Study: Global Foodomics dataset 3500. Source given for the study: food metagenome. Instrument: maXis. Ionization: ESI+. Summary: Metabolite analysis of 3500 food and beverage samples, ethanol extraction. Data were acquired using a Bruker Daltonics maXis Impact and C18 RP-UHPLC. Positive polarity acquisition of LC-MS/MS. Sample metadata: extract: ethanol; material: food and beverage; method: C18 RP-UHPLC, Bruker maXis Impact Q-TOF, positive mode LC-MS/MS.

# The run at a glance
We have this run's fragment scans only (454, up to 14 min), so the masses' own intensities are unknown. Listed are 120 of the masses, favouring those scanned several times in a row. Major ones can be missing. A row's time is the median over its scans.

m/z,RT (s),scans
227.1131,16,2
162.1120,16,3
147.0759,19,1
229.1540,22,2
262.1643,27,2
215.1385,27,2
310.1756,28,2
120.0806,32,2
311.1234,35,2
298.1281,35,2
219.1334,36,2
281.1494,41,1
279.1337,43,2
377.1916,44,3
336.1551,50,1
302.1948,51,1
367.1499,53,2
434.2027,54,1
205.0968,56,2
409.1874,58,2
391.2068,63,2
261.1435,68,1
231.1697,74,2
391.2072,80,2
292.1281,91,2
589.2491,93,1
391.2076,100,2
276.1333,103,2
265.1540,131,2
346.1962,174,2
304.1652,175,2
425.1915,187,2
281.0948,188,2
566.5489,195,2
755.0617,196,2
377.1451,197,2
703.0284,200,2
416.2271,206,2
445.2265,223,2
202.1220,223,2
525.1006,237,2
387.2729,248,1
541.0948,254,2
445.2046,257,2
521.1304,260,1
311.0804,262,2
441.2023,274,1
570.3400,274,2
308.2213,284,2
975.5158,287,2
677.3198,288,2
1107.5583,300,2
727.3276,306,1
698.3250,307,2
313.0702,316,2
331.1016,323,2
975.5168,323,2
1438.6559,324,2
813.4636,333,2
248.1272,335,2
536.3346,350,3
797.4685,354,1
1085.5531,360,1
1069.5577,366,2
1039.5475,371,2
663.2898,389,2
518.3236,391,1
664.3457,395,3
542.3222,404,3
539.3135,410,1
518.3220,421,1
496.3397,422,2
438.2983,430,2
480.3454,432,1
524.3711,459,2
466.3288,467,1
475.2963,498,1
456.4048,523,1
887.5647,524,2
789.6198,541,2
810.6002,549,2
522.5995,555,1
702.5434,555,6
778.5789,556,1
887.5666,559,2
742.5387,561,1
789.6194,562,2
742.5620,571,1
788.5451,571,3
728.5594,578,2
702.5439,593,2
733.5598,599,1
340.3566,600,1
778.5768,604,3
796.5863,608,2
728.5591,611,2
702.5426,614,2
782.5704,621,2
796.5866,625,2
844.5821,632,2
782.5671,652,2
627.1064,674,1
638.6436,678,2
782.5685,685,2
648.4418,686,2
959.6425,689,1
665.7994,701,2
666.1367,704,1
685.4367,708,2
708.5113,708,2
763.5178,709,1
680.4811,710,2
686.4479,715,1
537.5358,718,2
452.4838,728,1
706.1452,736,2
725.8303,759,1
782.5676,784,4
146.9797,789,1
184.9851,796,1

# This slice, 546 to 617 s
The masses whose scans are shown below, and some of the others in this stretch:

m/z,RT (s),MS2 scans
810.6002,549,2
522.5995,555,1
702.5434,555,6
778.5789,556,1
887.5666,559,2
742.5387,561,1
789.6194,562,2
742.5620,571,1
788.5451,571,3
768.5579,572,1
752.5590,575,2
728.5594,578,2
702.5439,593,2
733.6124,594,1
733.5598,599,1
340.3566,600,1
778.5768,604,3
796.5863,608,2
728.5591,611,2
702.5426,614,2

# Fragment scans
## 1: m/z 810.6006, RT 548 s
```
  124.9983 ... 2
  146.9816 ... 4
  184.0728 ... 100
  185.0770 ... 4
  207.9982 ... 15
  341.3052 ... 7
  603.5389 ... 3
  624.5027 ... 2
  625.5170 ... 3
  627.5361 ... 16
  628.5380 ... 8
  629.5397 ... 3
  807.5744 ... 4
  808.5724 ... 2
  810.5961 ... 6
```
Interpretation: The ion is C44H86NNaO8P+. Confidence 0.95.
Peaks:
  207.9982: C3H8NNaO6P+
  341.3052: C21H41O3+
  627.5361: C41H71O4+
  810.5961: C44H86NNaO8P+ (precursor)

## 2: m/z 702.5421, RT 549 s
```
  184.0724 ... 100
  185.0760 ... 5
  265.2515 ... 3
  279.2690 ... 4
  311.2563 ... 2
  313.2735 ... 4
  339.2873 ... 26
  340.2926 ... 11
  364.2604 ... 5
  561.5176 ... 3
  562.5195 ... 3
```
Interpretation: The ion is C39H77NO7P+. Confidence 0.96. Class: Glycerophospholipids.
Peaks:
  184.0724: C5H15NO4P+
  339.2873: C21H39O3+
  364.2604: C18H39NO4P+

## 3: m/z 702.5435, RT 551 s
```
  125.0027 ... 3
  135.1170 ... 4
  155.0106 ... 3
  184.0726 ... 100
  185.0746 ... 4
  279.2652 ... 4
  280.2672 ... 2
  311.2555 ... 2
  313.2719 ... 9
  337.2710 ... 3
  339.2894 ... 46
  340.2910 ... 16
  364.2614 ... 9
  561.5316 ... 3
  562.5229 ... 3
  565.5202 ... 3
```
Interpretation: The ion is C39H77NO7P+. Confidence 1.00.
Peaks:
  184.0726: C5H15NO4P+
  313.2719: C19H37O3+
  339.2894: C21H39O3+

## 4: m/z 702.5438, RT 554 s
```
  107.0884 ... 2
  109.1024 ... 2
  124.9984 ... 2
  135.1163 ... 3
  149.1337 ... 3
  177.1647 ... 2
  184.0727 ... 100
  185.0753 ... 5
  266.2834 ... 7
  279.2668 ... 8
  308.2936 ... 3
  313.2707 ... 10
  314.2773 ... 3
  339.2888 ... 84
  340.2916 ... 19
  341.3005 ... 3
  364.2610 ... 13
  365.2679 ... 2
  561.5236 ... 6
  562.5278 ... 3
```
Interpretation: The ion is C39H77NO7P+. Confidence 1.00.
Peaks:
  184.0727: C5H15NO4P+
  266.2834: C18H36N+
  279.2668: C19H35O+
  339.2888: C21H39O3+
  561.5236: C37H69O3+

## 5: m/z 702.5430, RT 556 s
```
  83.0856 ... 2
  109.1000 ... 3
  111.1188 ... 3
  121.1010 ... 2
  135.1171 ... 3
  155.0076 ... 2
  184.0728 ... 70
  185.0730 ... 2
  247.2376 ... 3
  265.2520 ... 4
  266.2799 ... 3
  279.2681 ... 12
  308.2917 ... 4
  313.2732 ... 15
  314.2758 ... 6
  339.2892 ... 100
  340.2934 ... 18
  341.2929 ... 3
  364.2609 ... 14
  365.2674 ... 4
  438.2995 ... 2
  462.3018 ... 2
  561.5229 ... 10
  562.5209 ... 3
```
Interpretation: The ion is C39H77NO7P+. Confidence 1.00.
Peaks:
  184.0728: C5H15NO4P+
  279.2681: C19H35O+
  313.2732: C19H37O3+
  339.2892: C21H39O3+
  561.5229: C37H69O3+

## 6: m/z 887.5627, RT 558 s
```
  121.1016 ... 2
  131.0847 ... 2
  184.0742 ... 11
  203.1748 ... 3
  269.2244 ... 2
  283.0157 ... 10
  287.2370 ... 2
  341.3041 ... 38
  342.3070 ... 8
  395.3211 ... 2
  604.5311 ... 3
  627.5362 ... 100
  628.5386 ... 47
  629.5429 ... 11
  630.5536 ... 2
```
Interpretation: Ion C47H84O13P+, likely [M+H]+ of C47H83O13P; structure open. Confidence 0.99. Class: Glycerophospholipids.
Peaks:
  283.0157: C15H8O4P+
  341.3041: C21H41O3+
  627.5362: C41H71O4+

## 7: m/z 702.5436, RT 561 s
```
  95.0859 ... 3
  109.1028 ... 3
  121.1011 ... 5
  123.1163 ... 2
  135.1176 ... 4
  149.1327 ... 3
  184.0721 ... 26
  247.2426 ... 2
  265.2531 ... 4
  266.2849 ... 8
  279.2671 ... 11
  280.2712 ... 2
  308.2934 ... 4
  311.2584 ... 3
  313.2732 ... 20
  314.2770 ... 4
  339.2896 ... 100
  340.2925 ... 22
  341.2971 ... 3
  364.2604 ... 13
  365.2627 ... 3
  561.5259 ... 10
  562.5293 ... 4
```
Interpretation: The ion is C39H77NO7P+. Confidence 1.00.
Peaks:
  121.1011: C9H13+
  135.1176: C10H15+
  184.0721: C5H15NO4P+
  266.2849: C18H36N+
  279.2671: C19H35O+
  313.2732: C19H37O3+
  339.2896: C21H39O3+
  364.2604: C18H39NO4P+
  561.5259: C37H69O3+

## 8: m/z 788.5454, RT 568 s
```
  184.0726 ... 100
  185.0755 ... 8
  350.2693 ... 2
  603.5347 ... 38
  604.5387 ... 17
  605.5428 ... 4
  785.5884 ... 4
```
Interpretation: PS 36:2, C42H78NO10P, [M+H]+; phosphatidylserine by its class-specific fragments. Only the total of carbons and double bonds is known.
Peaks:
  603.5347: C39H71O4+

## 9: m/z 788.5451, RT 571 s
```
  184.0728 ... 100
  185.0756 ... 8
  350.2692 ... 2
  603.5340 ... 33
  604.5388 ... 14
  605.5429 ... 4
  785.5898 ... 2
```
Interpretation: PS 36:2, C42H78NO10P, [M+H]+; phosphatidylserine by its class-specific fragments.
Peaks:
  603.5340: C39H71O4+

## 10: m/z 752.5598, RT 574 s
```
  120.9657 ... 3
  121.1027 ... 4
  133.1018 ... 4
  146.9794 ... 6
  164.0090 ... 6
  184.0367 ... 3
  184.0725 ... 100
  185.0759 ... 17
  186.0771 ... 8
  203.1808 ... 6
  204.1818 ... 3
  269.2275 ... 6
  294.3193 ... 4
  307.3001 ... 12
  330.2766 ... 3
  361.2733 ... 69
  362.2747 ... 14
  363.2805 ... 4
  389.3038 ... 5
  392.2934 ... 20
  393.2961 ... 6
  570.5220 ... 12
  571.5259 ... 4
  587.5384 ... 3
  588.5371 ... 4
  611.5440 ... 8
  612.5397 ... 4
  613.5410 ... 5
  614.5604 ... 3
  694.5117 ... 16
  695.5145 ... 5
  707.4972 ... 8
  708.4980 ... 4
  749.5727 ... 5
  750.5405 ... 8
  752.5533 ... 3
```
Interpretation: The ion is C43H79NO7P+. Confidence 0.98. Class: Glycerophospholipids.
Peaks:
  184.0725: C5H15NO4P+
  269.2275: C20H29+
  307.3001: C21H39O+
  361.2733: C23H37O3+
  389.3038: C25H41O3+
  570.5220: C38H68NO2+
  694.5117: C40H73NO6P+ (C3H6O lost)
  707.4972: C41H72O7P+ (C2H7N lost)
  752.5533: C43H79NO7P+ (precursor)

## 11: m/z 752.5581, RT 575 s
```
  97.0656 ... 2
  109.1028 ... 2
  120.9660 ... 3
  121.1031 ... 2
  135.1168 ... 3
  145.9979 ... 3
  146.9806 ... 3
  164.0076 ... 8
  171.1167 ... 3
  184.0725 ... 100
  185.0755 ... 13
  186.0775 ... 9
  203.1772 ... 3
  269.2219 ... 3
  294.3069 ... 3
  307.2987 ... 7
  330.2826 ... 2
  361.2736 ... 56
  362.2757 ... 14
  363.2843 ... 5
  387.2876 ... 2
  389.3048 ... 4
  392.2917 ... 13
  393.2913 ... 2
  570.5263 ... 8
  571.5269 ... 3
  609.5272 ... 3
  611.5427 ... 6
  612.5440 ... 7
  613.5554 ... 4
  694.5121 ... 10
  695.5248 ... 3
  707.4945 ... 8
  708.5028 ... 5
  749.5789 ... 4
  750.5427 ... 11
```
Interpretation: The ion is C43H79NO7P+. Confidence 0.99.
Peaks:
  184.0725: C5H15NO4P+
  307.2987: C21H39O+
  361.2736: C23H37O3+
  570.5263: C38H68NO2+
  611.5427: C41H71O3+
  612.5440: C37H75NO3P+
  613.5554: C41H73O3+
  694.5121: C40H73NO6P+ (C3H6O lost)

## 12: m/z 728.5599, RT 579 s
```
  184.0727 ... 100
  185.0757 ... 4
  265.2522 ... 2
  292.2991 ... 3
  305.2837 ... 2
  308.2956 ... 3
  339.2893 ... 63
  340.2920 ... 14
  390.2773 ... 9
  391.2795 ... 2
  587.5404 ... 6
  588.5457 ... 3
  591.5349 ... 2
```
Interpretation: The ion is C41H79NO7P+. Confidence 0.98.
Peaks:
  184.0727: C5H15NO4P+
  339.2893: C21H39O3+
  587.5404: C39H71O3+

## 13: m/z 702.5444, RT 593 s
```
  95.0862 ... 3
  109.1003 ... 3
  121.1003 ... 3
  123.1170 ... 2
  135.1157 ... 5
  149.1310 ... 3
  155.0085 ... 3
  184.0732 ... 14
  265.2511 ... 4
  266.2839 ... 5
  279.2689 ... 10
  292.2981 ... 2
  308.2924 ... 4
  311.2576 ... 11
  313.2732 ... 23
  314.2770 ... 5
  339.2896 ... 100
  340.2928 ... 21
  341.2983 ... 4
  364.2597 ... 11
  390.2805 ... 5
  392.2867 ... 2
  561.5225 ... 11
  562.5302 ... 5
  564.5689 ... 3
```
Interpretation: The ion is C39H77NO7P+. Confidence 1.00.
Peaks:
  135.1157: C10H15+
  184.0732: C5H15NO4P+
  265.2511: C18H33O+
  266.2839: C18H36N+
  279.2689: C19H35O+
  308.2924: C20H38NO+
  311.2576: C19H35O3+
  313.2732: C19H37O3+
  339.2896: C21H39O3+
  364.2597: C18H39NO4P+
  561.5225: C37H69O3+
  562.5302: C33H73NO3P+

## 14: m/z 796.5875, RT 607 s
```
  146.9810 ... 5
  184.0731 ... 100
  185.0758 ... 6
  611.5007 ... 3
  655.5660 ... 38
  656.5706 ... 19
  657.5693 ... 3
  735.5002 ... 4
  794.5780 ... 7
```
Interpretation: The ion is C45H83NO8P+. Confidence 1.00.
Peaks:
  184.0731: C5H15NO4P+
  655.5660: C43H75O4+
  656.5706: C39H79NO4P+

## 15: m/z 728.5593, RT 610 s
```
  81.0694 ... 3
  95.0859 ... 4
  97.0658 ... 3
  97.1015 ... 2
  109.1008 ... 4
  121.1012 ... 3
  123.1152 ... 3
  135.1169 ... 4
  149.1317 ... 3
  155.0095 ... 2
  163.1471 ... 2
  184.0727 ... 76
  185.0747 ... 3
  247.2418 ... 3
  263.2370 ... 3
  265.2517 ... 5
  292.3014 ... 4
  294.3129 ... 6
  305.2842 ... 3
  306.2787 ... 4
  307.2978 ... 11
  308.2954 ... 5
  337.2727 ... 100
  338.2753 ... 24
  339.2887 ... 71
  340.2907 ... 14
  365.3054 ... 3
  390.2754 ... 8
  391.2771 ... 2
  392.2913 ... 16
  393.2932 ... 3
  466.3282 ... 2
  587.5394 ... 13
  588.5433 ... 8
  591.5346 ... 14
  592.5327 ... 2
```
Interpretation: The ion is C41H79NO7P+. Confidence 1.00.
Peaks:
  109.1008: C8H13+
  135.1169: C10H15+
  184.0727: C5H15NO4P+
  265.2517: C18H33O+
  306.2787: C20H36NO+
  307.2978: C21H39O+
  308.2954: C20H38NO+
  337.2727: C21H37O3+
  339.2887: C21H39O3+
  390.2754: C20H41NO4P+
  392.2913: C20H43NO4P+
  587.5394: C39H71O3+
  588.5433: C35H75NO3P+
  591.5346: C38H71O4+

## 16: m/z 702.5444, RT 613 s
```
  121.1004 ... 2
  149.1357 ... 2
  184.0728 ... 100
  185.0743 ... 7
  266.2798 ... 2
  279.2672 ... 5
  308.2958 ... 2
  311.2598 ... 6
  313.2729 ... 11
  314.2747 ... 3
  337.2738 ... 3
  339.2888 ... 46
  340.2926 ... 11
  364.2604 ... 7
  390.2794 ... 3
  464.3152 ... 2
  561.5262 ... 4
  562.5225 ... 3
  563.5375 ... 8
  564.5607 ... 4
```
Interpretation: The ion is C39H77NO7P+. Confidence 1.00.
Peaks:
  184.0728: C5H15NO4P+
  279.2672: C19H35O+
  313.2729: C19H37O3+
  339.2888: C21H39O3+
  364.2604: C18H39NO4P+
  561.5262: C37H69O3+
  563.5375: C37H71O3+

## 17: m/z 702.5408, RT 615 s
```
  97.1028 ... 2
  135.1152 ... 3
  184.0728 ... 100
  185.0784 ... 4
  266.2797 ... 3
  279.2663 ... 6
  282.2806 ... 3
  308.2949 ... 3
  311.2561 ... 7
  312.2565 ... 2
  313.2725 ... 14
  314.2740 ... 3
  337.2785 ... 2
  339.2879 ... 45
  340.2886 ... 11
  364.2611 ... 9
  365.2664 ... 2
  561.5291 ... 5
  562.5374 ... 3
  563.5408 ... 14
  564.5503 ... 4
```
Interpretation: The ion is C39H77NO7P+. Confidence 0.96. Class: Glycerophospholipids.
Peaks:
  184.0728: C5H15NO4P+
  279.2663: C19H35O+
  311.2561: C19H35O3+
  313.2725: C19H37O3+
  339.2879: C21H39O3+
  563.5408: C37H71O3+

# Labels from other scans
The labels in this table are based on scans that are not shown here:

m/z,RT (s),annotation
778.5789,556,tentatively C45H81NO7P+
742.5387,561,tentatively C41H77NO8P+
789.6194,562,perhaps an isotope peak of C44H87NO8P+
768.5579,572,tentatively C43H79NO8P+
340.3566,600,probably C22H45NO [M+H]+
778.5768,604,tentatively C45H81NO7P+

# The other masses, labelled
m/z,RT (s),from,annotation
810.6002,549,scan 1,C44H86NNaO8P+
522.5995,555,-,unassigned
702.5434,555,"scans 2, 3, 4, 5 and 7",C39H77NO7P+
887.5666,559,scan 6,probably C47H83O13P [M+H]+
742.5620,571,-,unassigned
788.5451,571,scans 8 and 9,"PS 36:2, C42H78NO10P [M+H]+"
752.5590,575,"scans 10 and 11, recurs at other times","C43H79NO7P+ (perhaps background, or a peak's tail)"
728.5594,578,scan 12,C41H79NO7P+
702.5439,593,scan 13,C39H77NO7P+
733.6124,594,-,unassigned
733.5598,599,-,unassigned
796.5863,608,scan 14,C45H83NO8P+
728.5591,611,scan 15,C41H79NO7P+
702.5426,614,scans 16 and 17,C39H77NO7P+